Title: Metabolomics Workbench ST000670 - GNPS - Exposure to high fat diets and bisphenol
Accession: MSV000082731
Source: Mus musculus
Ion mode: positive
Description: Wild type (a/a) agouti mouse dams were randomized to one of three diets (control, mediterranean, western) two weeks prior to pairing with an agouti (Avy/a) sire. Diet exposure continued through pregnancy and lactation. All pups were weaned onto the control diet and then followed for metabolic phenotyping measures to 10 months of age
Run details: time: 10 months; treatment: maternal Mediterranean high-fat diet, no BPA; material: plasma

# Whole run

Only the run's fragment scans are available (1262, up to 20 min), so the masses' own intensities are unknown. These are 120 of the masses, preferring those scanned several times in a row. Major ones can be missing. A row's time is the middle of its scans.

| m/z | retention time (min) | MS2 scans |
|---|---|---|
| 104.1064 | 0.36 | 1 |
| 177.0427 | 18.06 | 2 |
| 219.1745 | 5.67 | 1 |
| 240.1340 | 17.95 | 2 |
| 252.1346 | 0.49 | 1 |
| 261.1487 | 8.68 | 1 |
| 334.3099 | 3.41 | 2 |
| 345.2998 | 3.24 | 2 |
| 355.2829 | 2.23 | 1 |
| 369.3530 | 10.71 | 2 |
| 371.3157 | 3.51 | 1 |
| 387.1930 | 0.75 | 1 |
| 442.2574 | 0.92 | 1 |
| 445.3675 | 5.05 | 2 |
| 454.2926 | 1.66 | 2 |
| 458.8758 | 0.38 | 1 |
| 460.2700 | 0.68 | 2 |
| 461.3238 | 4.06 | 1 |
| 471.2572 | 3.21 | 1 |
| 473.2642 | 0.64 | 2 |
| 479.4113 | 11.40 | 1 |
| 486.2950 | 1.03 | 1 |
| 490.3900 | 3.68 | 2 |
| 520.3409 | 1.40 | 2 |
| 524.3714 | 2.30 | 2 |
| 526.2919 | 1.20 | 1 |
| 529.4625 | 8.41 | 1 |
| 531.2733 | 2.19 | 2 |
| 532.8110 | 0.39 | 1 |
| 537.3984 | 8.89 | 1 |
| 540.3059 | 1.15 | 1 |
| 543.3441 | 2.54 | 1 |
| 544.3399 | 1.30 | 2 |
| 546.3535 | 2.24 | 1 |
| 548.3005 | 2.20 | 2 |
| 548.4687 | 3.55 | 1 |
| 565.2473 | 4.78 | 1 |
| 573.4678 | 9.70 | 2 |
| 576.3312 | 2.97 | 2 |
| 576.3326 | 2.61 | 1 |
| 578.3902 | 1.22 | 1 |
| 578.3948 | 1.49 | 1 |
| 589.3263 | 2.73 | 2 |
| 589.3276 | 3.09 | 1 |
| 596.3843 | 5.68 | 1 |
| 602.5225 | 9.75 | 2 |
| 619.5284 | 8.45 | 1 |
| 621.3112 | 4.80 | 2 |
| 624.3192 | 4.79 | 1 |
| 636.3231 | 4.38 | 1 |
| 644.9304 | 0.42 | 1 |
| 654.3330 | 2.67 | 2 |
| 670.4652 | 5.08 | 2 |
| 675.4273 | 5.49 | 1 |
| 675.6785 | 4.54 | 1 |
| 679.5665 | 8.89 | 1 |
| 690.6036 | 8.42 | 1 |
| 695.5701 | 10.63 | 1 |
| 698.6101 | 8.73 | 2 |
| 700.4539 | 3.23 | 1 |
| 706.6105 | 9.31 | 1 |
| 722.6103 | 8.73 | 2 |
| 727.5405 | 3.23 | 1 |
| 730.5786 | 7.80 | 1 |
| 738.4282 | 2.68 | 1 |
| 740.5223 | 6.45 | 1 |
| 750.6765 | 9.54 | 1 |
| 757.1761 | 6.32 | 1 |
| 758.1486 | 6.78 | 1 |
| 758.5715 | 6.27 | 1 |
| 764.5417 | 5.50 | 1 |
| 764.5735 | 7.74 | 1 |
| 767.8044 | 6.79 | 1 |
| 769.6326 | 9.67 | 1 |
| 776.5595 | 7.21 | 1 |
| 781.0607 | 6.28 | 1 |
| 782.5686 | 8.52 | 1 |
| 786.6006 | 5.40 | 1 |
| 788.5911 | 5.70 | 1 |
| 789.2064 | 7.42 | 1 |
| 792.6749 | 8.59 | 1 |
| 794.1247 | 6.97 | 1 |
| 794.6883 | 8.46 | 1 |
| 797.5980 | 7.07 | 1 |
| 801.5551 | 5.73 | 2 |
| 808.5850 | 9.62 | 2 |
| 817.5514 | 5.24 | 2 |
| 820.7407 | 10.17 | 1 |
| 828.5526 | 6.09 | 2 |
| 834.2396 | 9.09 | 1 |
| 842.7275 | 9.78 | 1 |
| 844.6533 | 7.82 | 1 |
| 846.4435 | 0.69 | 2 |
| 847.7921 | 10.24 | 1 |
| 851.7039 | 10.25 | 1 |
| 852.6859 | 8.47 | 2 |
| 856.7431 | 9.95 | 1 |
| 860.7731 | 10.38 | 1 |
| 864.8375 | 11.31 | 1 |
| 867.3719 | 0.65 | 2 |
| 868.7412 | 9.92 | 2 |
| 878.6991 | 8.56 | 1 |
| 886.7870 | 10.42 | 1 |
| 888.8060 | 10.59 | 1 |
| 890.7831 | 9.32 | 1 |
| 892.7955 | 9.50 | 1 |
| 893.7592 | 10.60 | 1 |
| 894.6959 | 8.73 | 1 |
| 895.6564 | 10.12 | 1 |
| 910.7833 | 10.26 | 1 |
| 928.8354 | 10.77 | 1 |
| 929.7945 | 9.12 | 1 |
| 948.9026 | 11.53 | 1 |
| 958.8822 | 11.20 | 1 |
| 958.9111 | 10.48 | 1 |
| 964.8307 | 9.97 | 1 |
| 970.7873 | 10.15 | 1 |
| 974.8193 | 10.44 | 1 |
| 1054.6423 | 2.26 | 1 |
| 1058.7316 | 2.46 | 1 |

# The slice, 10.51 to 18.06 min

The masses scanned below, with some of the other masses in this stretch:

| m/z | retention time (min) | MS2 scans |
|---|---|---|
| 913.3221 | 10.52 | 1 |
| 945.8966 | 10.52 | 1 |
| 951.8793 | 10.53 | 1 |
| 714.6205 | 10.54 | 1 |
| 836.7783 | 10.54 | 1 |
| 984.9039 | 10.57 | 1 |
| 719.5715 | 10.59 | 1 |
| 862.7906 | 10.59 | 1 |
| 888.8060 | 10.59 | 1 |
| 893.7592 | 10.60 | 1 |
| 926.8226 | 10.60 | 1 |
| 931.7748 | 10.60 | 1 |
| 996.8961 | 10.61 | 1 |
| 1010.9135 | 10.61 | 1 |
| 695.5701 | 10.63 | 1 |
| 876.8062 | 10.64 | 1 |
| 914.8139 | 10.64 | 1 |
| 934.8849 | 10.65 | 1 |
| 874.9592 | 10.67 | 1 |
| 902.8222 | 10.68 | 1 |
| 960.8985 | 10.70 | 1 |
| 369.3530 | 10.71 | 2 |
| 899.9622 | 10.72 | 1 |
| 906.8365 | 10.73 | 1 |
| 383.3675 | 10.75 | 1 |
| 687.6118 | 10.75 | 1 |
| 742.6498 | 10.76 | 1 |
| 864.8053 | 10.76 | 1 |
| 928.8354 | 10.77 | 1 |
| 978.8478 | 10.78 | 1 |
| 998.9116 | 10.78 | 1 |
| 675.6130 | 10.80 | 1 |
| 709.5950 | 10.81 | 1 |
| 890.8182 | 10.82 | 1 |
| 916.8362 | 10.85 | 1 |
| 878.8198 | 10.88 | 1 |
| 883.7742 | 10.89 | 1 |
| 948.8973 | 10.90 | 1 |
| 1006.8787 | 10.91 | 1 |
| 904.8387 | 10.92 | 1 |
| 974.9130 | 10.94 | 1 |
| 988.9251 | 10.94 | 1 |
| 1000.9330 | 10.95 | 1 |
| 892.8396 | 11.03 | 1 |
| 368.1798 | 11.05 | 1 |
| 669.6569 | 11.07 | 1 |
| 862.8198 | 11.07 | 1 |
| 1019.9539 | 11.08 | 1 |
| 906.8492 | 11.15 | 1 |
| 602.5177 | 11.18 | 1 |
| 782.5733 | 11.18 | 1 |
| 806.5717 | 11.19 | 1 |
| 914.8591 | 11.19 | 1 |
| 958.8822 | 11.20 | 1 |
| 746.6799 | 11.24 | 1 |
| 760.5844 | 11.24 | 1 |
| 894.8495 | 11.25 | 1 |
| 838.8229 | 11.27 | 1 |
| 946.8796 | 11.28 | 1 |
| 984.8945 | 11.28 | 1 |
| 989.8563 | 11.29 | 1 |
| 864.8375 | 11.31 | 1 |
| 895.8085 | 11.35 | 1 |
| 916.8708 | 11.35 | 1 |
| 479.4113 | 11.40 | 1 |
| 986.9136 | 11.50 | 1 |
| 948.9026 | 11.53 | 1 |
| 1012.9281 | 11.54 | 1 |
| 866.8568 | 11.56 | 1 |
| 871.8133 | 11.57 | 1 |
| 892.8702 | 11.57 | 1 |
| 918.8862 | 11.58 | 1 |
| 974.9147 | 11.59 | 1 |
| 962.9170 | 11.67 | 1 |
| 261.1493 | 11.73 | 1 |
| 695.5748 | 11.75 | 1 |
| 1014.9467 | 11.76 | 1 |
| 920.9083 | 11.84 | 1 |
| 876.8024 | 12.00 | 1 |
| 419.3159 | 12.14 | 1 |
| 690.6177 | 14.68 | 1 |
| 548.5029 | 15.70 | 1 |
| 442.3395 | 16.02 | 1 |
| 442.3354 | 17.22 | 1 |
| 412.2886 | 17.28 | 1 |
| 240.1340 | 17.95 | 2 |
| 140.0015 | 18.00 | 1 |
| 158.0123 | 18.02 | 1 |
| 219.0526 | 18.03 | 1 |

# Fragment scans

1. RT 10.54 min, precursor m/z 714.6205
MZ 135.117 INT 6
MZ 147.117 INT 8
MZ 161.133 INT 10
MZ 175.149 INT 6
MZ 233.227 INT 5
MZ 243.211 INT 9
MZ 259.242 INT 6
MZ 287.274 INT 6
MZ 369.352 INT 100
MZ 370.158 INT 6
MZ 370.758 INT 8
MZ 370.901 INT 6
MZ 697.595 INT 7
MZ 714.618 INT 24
CE 22:6, C49H76O2, [M+NH4]+; cholesteryl ester by its class-specific fragments. Double-bond position and branching are not determined.
Peaks:
  135.117 = C10H15+
  147.117 = C11H15+
  161.133 = C12H17+
  175.149 = C13H19+
  233.227 = C17H29+
  243.211 = C18H27+
  259.242 = C19H31+
  287.274 = C21H35+
  369.352 = C27H45+
  697.595 = C49H77O2+ loss of NH3
  714.618 = precursor

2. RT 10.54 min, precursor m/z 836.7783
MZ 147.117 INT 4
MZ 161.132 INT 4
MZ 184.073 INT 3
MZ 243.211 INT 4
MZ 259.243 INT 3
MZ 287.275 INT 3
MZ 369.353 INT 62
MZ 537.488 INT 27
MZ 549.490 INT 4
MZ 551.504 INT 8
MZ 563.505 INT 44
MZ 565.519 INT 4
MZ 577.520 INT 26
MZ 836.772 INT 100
Likely formula C52H98O6 ([M+NH4]+, ion C52H102NO6+). Estimated probability 0.97. Class: Glycerolipids.
Peaks:
  147.117 = C11H15+
  161.132 = C12H17+
  243.211 = C18H27+
  259.243 = C19H31+
  287.275 = C21H35+
  369.353 = C27H45+
  537.488 = C34H65O4+
  549.490 = C35H65O4+
  551.504 = C35H67O4+
  563.505 = C36H67O4+
  565.519 = C36H69O4+
  577.520 = C37H69O4+
  836.772 = precursor

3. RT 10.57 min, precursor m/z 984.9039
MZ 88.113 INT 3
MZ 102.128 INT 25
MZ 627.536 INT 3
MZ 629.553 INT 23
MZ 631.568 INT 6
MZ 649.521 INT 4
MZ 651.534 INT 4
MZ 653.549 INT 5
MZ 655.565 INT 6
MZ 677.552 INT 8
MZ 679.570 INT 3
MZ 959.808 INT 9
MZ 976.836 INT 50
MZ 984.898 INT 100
Tentative composition C63H118NO6+.

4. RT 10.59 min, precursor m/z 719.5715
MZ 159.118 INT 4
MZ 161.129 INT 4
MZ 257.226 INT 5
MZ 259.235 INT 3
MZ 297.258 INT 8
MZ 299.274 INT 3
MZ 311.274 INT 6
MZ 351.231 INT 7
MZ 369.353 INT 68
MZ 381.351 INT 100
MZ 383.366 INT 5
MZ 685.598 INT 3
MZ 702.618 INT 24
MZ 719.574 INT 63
Comes out with scan 1, and the two masses fit one molecule, C49H76O2, as [M+NH4]+ there and [M+Na]+ here. Tentatively the lipid CE 22:6 (C49H76O2, [M+Na]+). Estimated probability 0.63.

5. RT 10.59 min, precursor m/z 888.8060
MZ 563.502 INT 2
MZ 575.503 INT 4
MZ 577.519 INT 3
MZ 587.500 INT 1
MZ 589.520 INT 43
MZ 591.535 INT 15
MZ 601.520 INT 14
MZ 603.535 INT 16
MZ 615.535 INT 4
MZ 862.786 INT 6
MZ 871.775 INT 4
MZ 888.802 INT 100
Level 3: TG 53:3 | C56H102O6 | [M+NH4]+.
Peaks:
  563.502 = C36H67O4+
  575.503 = C37H67O4+
  577.519 = C37H69O4+
  589.520 = C38H69O4+
  591.535 = C38H71O4+
  601.520 = C39H69O4+
  603.535 = C39H71O4+
  615.535 = C40H71O4+
  862.786 = C54H104NO6+ loss of C2H2
  871.775 = C56H103O6+ loss of NH3
  888.802 = precursor

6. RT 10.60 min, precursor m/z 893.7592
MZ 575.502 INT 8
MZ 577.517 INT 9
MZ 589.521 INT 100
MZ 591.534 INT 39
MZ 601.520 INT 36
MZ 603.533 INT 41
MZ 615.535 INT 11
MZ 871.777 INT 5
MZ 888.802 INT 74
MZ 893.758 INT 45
Appears at about the same time as scan 5, and the two masses fit one molecule, C56H102O6, as [M+NH4]+ there and [M+Na]+ here. So this ion is probably C56H102NaO6+.

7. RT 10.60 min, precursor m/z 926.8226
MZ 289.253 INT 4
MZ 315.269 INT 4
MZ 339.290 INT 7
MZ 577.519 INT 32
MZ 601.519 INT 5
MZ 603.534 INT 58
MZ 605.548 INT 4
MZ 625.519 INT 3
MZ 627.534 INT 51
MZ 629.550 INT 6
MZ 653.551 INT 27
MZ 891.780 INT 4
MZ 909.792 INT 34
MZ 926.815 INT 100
Level 3: TG 56:5 | C59H104O6 | [M+NH4]+.
Peaks:
  289.253 = C20H33O+
  315.269 = C22H35O+
  339.290 = C21H39O3+
  577.519 = C37H69O4+
  601.519 = C39H69O4+
  603.534 = C39H71O4+
  605.548 = C39H73O4+
  625.519 = C41H69O4+
  627.534 = C41H71O4+
  629.550 = C41H73O4+
  653.551 = C43H73O4+
  891.780 = C59H103O5+ loss of H2O + NH3
  909.792 = C59H105O6+ loss of NH3
  926.815 = precursor

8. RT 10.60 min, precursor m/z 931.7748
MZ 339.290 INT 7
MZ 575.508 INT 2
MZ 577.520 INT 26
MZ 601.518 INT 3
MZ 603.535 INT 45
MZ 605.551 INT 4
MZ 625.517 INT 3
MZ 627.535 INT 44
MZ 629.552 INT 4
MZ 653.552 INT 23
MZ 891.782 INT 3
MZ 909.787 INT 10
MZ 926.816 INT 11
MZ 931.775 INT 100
Appears at about the same time as scan 7, and together they fit one molecule, C59H104O6, as [M+NH4]+ there and [M+Na]+ here. That would make the ion C59H104NaO6+.
Peaks:
  575.508 = C37H67O4+
  931.775 = precursor

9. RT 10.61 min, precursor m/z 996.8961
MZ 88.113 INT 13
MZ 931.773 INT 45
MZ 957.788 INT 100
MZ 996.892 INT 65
Tentative composition C64H118NO6+. A better scan would help confirm this. Much of the strong signal is not assigned to this ion.

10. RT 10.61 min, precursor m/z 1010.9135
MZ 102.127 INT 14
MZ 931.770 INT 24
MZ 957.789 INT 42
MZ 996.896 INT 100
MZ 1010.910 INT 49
Tentative composition C65H120NO6+. Estimated probability 0.70.
Peaks:
  996.896 = C64H118NO6+ loss of CH2
  1010.910 = precursor

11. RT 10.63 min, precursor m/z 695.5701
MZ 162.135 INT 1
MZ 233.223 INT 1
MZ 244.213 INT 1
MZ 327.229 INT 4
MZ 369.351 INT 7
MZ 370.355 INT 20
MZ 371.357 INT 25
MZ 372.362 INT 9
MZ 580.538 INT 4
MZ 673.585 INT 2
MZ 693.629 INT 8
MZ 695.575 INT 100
Tentative composition C47H76NaO2+.

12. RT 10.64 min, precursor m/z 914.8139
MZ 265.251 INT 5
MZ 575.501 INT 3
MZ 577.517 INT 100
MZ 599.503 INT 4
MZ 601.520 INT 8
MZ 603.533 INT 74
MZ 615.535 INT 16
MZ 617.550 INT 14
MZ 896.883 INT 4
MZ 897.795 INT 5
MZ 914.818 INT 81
Likely formula C58H104O6 ([M+NH4]+, ion C58H108NO6+). Estimated probability 0.95. Class: Glycerolipids.
Peaks:
  265.251 = C18H33O+
  577.517 = C37H69O4+
  601.520 = C39H69O4+
  603.533 = C39H71O4+
  615.535 = C40H71O4+
  617.550 = C40H73O4+
  897.795 = C58H105O6+ loss of NH3
  914.818 = precursor

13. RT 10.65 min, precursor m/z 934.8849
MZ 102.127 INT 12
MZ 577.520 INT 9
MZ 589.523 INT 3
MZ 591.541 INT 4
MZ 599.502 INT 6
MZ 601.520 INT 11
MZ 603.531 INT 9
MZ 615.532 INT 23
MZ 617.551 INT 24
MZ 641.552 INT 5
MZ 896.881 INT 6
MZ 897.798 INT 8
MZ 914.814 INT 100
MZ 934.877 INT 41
Tentative composition C59H116NO6+. Much of the strong signal is not assigned to this ion.

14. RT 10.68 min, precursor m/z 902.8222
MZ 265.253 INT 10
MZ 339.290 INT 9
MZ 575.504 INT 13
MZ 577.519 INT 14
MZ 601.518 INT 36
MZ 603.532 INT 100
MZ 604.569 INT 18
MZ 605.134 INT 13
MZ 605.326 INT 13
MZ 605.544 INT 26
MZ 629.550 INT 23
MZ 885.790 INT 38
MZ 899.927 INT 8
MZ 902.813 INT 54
Ion formula C57H108NO6+; adduct and structure open. Estimated probability 1.00. Class: Glycerolipids.
Peaks:
  265.253 = C18H33O+
  339.290 = C21H39O3+
  575.504 = C37H67O4+
  577.519 = C37H69O4+
  601.518 = C39H69O4+
  603.532 = C39H71O4+
  604.569 = C39H74NO3+
  629.550 = C41H73O4+
  885.790 = C57H105O6+ loss of NH3
  902.813 = precursor

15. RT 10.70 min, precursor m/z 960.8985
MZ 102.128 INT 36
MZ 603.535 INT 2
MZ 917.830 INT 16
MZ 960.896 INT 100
Tentative composition C61H118NO6+. Estimated probability 0.79.
Peaks:
  603.535 = C39H71O4+
  960.896 = precursor

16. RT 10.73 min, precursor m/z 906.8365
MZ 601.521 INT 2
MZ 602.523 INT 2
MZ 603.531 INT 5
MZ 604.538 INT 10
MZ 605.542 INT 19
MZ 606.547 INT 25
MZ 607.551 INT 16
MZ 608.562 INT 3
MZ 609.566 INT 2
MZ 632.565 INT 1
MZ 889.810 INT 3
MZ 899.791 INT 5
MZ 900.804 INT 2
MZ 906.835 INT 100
Tentative composition C57H110NO6+. What was isolated is the M+2 isotope of that ion. Estimated probability 0.52.

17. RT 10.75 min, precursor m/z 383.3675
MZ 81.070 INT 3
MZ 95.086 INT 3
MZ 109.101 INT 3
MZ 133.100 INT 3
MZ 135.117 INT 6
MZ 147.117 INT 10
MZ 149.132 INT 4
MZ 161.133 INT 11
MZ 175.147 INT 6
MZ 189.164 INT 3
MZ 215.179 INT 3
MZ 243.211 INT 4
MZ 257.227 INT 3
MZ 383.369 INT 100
Ion formula C28H47+; adduct and structure open. Estimated probability 1.00. Class: Steroids and steroid derivatives.
Peaks:
  81.070 = C6H9+
  95.086 = C7H11+
  109.101 = C8H13+
  135.117 = C10H15+
  147.117 = C11H15+
  149.132 = C11H17+
  161.133 = C12H17+
  175.147 = C13H19+
  189.164 = C14H21+ loss of C14H26
  215.179 = C16H23+ loss of C12H24
  243.211 = C18H27+ loss of C10H20
  257.227 = C19H29+ loss of C9H18
  383.369 = precursor

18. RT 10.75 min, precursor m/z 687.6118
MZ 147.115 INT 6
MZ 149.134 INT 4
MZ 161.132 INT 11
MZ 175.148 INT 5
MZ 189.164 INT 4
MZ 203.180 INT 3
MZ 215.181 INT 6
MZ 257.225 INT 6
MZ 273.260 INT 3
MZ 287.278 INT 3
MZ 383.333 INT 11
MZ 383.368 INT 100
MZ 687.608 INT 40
[M+H]+ of C48H78O2; a weak lead is SE 28:1/20:4, CCCCCC=CCC=CCC=CCC=CCCCC(=O)OC1CCC2(C)C(=CCC3C2CCC2(C)C(C(C)CCC(C)C(C)C)CCC32)C1 or something close to it. Estimated probability 0.67.
Peaks:
  161.132 = C12H17+
  175.148 = C13H19+
  215.181 = C16H23+
  383.333 = C27H43O+
  383.368 = C28H47+
  687.608 = precursor

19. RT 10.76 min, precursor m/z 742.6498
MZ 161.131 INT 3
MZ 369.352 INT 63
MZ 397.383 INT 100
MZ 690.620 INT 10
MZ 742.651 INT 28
cholesteryl ester; CE 24:6; C51H80O2; [M+NH4]+. The chain is known only by its carbons and double bonds.
Peaks:
  369.352 = C27H45+
  397.383 = C29H49+
  690.620 = C47H80NO2+ loss of C4H4
  742.651 = precursor

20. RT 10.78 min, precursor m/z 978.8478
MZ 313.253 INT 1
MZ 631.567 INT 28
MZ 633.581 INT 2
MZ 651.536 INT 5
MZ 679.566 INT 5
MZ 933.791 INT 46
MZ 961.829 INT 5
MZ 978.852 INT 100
Level 3: TG 60:7 | C63H108O6 | [M+NH4]+.
Peaks:
  631.567 = C41H75O4+
  651.536 = C43H71O4+
  679.566 = C45H75O4+
  933.791 = C61H105O6+ loss of C2H7N
  961.829 = C63H109O6+ loss of NH3
  978.852 = precursor

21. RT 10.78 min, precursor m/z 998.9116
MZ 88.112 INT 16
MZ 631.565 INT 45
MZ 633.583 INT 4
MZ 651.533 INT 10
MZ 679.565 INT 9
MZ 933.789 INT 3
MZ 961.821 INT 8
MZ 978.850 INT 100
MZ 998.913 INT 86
Tentative composition C64H120NO6+. A better scan would help confirm this.

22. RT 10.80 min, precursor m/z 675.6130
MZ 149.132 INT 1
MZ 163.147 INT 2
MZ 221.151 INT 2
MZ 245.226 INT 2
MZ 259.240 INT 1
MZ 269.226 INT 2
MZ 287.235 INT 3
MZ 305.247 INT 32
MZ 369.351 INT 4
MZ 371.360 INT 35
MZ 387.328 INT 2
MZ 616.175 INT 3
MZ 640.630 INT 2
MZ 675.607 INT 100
Tentative composition C47H79O2+. Estimated probability 0.68.
Peaks:
  149.132 = C11H17+
  163.147 = C12H19+
  245.226 = C18H29+
  269.226 = C20H29+
  287.235 = C20H31O+
  305.247 = C20H33O2+
  369.351 = C27H45+
  387.328 = C26H43O2+
  675.607 = precursor

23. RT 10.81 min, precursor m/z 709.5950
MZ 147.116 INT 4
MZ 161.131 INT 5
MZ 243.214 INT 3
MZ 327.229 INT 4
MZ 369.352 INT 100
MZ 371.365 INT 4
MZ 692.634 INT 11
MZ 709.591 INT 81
Elutes with scan 18, and together they fit one molecule, C48H78O2, as [M+H]+ there and [M+Na]+ here. [M+Na]+ of C48H78O2; a weak lead is SE 28:1/20:4, CCCCCC=CCC=CCC=CCC=CCCCC(=O)OC1CCC2(C)C(=CCC3C2CCC2(C)C(C(C)CCC(C)C(C)C)CCC32)C1 or something close to it. Another ion of the same compound would help confirm this. Estimated probability 0.55.
Peaks:
  327.229 = C20H32NaO2+
  709.591 = precursor

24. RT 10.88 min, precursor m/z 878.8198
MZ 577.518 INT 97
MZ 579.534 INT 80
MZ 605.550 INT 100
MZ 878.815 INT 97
Level 3: TG 52:1 | C55H104O6 | [M+NH4]+.
Peaks:
  577.518 = C37H69O4+
  579.534 = C37H71O4+
  605.550 = C39H73O4+
  878.815 = precursor

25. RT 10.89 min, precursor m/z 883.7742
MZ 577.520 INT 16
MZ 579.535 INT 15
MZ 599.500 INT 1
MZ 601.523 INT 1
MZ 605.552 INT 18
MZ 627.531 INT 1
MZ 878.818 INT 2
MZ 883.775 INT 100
Comes out with scan 24, and together they fit one molecule, C55H104O6, as [M+NH4]+ there and [M+Na]+ here. That would make the ion C55H104NaO6+.
Peaks:
  599.500 = C37H68NaO4+
  627.531 = C39H72NaO4+
  883.775 = precursor

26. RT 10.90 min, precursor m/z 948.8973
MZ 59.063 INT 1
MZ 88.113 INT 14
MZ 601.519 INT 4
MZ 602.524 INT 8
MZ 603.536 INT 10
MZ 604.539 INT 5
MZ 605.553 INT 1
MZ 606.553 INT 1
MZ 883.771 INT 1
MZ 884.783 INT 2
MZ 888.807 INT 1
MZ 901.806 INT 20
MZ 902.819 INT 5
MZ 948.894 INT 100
Ion formula C60H118NO6+; adduct and structure open.

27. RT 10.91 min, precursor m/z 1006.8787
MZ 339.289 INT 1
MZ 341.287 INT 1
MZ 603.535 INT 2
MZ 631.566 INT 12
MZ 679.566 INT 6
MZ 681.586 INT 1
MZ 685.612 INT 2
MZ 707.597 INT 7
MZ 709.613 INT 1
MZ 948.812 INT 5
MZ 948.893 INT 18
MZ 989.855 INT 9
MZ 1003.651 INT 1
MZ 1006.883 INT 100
Ion formula C65H116NO6+; adduct and structure open. Estimated probability 0.97. Class: Glycerolipids.
Peaks:
  339.289 = C21H39O3+
  341.287 = C24H37O+
  603.535 = C39H71O4+
  631.566 = C41H75O4+
  679.566 = C45H75O4+
  681.586 = C45H77O4+
  685.612 = C45H81O4+
  707.597 = C47H79O4+
  709.613 = C47H81O4+
  948.812 = C61H106NO6+ loss of C4H10
  989.855 = C65H113O6+ loss of NH3
  1006.883 = precursor

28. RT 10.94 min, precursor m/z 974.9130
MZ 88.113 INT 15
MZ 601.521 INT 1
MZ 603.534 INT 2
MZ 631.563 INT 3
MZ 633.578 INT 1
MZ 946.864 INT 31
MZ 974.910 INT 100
Tentative composition C62H120NO6+.

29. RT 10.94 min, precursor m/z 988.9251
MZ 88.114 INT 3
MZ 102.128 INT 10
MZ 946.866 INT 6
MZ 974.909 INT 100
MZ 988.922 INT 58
Tentative composition C63H122NO6+. Estimated probability 0.60.
Peaks:
  974.909 = C62H120NO6+ loss of CH2
  988.922 = precursor

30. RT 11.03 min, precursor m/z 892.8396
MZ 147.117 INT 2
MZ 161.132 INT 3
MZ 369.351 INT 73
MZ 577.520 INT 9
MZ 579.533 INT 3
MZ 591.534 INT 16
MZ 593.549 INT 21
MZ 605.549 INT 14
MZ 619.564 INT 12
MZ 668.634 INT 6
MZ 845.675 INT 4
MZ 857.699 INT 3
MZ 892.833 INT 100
[M+NH4]+ of TG 53:1, C56H106O6 (rule-based lipid annotation). Only the total of carbons and double bonds is known.
Peaks:
  369.351 = C27H45+
  577.520 = C37H69O4+
  591.534 = C38H71O4+
  593.549 = C38H73O4+
  605.549 = C39H73O4+
  619.564 = C40H75O4+
  892.833 = precursor

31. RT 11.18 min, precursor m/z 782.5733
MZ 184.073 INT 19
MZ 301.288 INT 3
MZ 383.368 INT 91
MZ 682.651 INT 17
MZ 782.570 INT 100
Likely formula C44H80NO8P ([M+H]+, ion C44H81NO8P+). A better scan would help confirm this. Estimated probability 0.71.
Peaks:
  184.073 = C5H15NO4P+
  383.368 = C28H47+
  782.570 = precursor

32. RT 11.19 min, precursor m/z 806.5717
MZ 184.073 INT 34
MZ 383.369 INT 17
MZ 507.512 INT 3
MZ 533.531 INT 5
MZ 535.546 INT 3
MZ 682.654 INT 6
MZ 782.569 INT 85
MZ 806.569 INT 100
Ion formula C46H81NO8P+; adduct and structure open.

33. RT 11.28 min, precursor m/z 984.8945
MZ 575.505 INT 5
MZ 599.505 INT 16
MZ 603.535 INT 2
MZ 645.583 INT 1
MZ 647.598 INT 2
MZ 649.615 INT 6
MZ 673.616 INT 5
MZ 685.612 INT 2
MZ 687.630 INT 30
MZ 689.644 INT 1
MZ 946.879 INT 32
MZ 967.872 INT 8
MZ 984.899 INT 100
Ion formula C63H118NO6+; adduct and structure open. Estimated probability 0.99. Class: Glycerolipids.
Peaks:
  575.505 = C37H67O4+
  599.505 = C39H67O4+
  603.535 = C39H71O4+
  647.598 = C42H79O4+
  649.615 = C42H81O4+
  673.616 = C44H81O4+
  685.612 = C45H81O4+
  687.630 = C45H83O4+
  689.644 = C45H85O4+
  946.879 = C60H116NO6+ loss of C3H2
  967.872 = C63H115O6+ loss of NH3
  984.899 = precursor

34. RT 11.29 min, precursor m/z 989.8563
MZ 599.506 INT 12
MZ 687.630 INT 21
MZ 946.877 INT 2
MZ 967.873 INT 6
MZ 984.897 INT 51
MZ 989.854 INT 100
Tentative composition C63H114NaO6+.

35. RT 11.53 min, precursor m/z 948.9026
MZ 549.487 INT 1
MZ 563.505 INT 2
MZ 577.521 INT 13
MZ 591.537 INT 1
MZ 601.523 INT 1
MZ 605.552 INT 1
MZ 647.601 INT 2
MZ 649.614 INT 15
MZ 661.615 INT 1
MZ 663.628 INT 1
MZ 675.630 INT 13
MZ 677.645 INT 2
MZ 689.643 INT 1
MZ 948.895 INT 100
Lipid: TG 57:1 (C60H114O6, [M+NH4]+). Sum composition; the individual chains are not resolved.
Peaks:
  549.487 = C35H65O4+
  563.505 = C36H67O4+
  577.521 = C37H69O4+
  591.537 = C38H71O4+
  605.552 = C39H73O4+
  647.601 = C42H79O4+
  649.614 = C42H81O4+
  661.615 = C43H81O4+
  663.628 = C43H83O4+
  675.630 = C44H83O4+
  677.645 = C44H85O4+
  689.643 = C45H85O4+
  948.895 = precursor

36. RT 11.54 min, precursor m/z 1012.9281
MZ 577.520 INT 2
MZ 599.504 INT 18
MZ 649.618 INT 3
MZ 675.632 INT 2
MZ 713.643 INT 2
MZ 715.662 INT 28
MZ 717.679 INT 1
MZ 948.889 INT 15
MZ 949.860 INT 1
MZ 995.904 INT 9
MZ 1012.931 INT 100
Level 3: TG 62:4 | C65H118O6 | [M+NH4]+.
Peaks:
  577.520 = C37H69O4+
  599.504 = C39H67O4+
  649.618 = C42H81O4+
  675.632 = C44H83O4+
  713.643 = C47H85O4+
  715.662 = C47H87O4+
  717.679 = C47H89O4+
  995.904 = C65H119O6+ loss of NH3
  1012.931 = precursor

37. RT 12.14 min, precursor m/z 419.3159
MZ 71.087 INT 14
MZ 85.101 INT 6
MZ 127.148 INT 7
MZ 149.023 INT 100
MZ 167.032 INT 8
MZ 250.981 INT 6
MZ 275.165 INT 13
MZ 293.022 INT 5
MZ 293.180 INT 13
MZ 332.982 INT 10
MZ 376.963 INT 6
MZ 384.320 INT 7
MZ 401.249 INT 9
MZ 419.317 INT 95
Tentative composition C26H43O4+. This spectrum alone may not be enough to confirm it. Estimated probability 0.67.
Peaks:
  71.087 = C5H11+
  85.101 = C6H13+
  127.148 = C9H19+
  149.023 = C8H5O3+
  275.165 = C17H23O3+ loss of C9H20O
  419.317 = precursor

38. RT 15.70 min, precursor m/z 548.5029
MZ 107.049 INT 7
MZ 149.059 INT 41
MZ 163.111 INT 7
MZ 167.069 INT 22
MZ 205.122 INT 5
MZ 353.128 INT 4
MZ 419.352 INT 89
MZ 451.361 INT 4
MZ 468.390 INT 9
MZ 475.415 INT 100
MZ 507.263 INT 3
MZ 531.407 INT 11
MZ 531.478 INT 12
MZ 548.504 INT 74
[M+NH4]+ of C35H62O3; probably Irganox 1076, CCCCCCCCCCCCCCCCCCOC(=O)CCc1cc(C(C)(C)C)c(O)c(C(C)(C)C)c1 or a near isomer. Estimated probability 0.86. Class: Fatty Acyls.
Ranked candidates for C35H62O3 [M+NH4]+:
  Irganox 1076, CCCCCCCCCCCCCCCCCCOC(=O)CCc1cc(C(C)(C)C)c(O)c(C(C)(C)C)c1, p=0.38
  octadecyl 3-(2,3-ditert-butyl-4-hydroxyphenyl)propanoate, CCCCCCCCCCCCCCCCCCOC(=O)CCc1ccc(O)c(C(C)(C)C)c1C(C)(C)C, p=0.03
  other, p=0.59
Peaks:
  107.049 = C7H7O+
  149.059 = C9H9O2+
  163.111 = C11H15O+
  167.069 = C9H11O3+
  205.122 = C13H17O2+
  419.352 = C27H47O3+ loss of C8H19N
  475.415 = C31H55O3+ loss of C4H11N
  531.478 = C35H63O3+ loss of NH3
  548.504 = precursor

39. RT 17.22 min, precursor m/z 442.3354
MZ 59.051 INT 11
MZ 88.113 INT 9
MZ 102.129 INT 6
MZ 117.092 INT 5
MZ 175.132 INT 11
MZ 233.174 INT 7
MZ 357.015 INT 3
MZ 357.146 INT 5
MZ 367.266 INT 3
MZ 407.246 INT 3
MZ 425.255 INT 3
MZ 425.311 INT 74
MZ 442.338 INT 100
[M+NH4]+ of C21H44O8; probably PPG (7), CC(O)COC(C)COC(C)COC(C)COC(C)COC(C)COC(C)CO or a near isomer. Estimated probability 0.75. Class: Organooxygen compounds.
Ranked candidates for C21H44O8 [M+NH4]+:
  PPG (7), CC(O)COC(C)COC(C)COC(C)COC(C)COC(C)COC(C)CO, p=0.20
  CC(O)COCC(C)OCC(C)OCC(C)OCC(C)OCC(C)OCC(C)O, p=0.07
  OCCCOCCCOCCCOCCCOCCCOCCCOCCCO, p=0.06
  other, p=0.67
Peaks:
  117.092 = C6H13O2+
  175.132 = C9H19O3+
  233.174 = C12H25O4+
  425.311 = C21H45O8+ loss of NH3
  442.338 = precursor

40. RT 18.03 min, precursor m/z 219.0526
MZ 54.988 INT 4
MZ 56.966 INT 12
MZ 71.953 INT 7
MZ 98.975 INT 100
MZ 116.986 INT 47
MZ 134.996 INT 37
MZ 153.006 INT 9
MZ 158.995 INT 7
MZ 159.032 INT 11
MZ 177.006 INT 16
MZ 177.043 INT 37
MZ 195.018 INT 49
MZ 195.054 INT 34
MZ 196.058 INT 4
Losses from the precursor: C2H2O to 177.043, C3H6 to 177.006, C2H4O2 to 159.032.

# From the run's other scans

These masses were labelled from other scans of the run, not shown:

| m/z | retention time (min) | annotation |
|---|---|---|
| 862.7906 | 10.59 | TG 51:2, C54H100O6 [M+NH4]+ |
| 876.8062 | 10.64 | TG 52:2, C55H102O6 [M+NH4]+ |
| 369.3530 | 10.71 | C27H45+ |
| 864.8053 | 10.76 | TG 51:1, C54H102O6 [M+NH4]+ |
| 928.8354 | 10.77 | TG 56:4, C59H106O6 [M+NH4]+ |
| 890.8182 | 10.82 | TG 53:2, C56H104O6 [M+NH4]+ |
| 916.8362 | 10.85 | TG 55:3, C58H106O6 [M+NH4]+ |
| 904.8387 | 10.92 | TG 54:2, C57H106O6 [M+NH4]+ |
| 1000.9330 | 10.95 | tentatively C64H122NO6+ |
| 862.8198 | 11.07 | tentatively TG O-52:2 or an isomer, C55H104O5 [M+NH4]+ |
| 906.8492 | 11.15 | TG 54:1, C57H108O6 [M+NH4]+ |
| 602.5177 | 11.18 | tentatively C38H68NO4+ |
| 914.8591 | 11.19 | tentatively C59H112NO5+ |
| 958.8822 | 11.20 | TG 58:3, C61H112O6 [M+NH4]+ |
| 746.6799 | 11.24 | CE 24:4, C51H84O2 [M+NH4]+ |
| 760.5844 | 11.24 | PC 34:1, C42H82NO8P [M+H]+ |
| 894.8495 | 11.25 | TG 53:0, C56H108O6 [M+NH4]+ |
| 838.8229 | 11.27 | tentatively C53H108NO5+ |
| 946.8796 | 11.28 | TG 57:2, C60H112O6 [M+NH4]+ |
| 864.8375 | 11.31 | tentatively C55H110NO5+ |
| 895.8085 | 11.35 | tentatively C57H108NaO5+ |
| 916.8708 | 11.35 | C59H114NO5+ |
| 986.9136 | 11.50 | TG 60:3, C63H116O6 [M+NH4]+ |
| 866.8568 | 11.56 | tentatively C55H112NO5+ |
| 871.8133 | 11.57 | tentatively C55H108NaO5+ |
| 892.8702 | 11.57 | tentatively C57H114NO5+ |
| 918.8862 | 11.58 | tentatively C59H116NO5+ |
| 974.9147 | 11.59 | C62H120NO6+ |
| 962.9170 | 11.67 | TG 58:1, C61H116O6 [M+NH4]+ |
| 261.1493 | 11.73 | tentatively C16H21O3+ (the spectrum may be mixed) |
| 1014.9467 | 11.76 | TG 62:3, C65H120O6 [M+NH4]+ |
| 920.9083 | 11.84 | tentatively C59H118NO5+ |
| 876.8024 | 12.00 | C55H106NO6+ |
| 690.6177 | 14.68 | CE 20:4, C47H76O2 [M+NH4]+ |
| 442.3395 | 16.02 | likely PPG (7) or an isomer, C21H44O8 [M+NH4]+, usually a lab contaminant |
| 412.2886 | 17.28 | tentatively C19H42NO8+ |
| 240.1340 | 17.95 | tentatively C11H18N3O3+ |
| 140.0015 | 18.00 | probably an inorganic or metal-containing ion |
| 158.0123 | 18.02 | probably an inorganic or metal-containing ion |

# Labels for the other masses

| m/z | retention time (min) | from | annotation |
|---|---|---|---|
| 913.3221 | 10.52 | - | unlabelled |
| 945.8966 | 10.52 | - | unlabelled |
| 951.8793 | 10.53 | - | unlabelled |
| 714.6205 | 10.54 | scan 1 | CE 22:6, C49H76O2 [M+NH4]+ |
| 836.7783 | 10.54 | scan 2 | probably C52H98O6 [M+NH4]+ |
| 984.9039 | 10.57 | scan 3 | tentatively C63H118NO6+ |
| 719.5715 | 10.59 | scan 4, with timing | probably [M+Na]+ of the molecule that gives 714.6205 (CE 22:6) |
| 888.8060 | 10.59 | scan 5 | TG 53:3, C56H102O6 [M+NH4]+ |
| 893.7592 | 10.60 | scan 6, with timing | probably [M+Na]+ of the molecule that gives 888.8060 (TG 53:3) |
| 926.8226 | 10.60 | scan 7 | TG 56:5, C59H104O6 [M+NH4]+ |
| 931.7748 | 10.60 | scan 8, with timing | probably [M+Na]+ of the molecule that gives 926.8226 (TG 56:5) |
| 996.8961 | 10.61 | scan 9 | tentatively C64H118NO6+ (the spectrum may be mixed) |
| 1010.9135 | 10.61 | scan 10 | tentatively C65H120NO6+ |
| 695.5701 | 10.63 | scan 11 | tentatively C47H76NaO2+ |
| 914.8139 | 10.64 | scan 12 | probably C58H104O6 [M+NH4]+ |
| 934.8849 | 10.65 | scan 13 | tentatively C59H116NO6+ (the spectrum may be mixed) |
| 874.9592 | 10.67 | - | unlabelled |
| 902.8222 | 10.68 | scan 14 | C57H108NO6+ |
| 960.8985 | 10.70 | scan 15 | tentatively C61H118NO6+ |
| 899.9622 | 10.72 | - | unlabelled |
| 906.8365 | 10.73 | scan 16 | perhaps an isotope peak of C57H110NO6+ |
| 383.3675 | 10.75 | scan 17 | C28H47+ |
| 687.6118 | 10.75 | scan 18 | tentatively SE 28:1/20:4 or an isomer, C48H78O2 [M+H]+ |
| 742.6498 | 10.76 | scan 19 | CE 24:6, C51H80O2 [M+NH4]+ |
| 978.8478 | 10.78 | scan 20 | TG 60:7, C63H108O6 [M+NH4]+ |
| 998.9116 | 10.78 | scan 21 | tentatively C64H120NO6+ |
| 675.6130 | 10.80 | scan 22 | tentatively C47H79O2+ |
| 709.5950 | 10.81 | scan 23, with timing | probably [M+Na]+ of the molecule that gives 687.6118 (tentatively SE 28:1/20:4 or an isomer) |
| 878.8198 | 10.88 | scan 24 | TG 52:1, C55H104O6 [M+NH4]+ |
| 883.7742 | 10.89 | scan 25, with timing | probably [M+Na]+ of the molecule that gives 878.8198 (TG 52:1) |
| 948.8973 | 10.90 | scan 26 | probably C60H118NO6+ |
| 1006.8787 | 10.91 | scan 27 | C65H116NO6+ |
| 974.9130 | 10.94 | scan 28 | tentatively C62H120NO6+ |
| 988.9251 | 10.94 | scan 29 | tentatively C63H122NO6+ |
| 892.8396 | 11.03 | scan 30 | TG 53:1, C56H106O6 [M+NH4]+ |
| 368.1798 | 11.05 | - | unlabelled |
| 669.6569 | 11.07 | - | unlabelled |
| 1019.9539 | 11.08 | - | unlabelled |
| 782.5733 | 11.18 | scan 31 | probably C44H80NO8P [M+H]+ |
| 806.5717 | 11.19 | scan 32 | probably C46H81NO8P+ |
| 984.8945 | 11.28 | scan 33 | C63H118NO6+ |
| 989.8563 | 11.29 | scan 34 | tentatively C63H114NaO6+ |
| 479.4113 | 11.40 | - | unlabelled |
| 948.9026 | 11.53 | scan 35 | TG 57:1, C60H114O6 [M+NH4]+ |
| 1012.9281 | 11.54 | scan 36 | TG 62:4, C65H118O6 [M+NH4]+ |
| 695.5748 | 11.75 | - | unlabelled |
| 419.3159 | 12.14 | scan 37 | tentatively C26H43O4+ |
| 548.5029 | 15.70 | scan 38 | likely Irganox 1076 or an isomer, C35H62O3 [M+NH4]+, usually a lab contaminant |
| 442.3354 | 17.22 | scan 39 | likely PPG (7) or an isomer, C21H44O8 [M+NH4]+, usually a lab contaminant |
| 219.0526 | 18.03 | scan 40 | unlabelled |

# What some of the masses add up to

- At 10.54 min, 2 masses probably come from one molecule, CE 22:6 (C49H76O2): 714.6205 [M+NH4]+ and 719.5715 [M+Na]+.
- At 10.59 min, 2 masses probably come from one molecule, TG 53:3 (C56H102O6): 888.8060 [M+NH4]+ and 893.7592 [M+Na]+.
- At 10.60 min, 2 masses probably come from one molecule, TG 56:5 (C59H104O6): 926.8226 [M+NH4]+ and 931.7748 [M+Na]+.
- At 10.75 min, 2 masses probably come from one molecule, tentatively SE 28:1/20:4 or an isomer (C48H78O2): 687.6118 [M+H]+ and 709.5950 [M+Na]+.
- At 10.88 min, 2 masses probably come from one molecule, TG 52:1 (C55H104O6): 878.8198 [M+NH4]+ and 883.7742 [M+Na]+.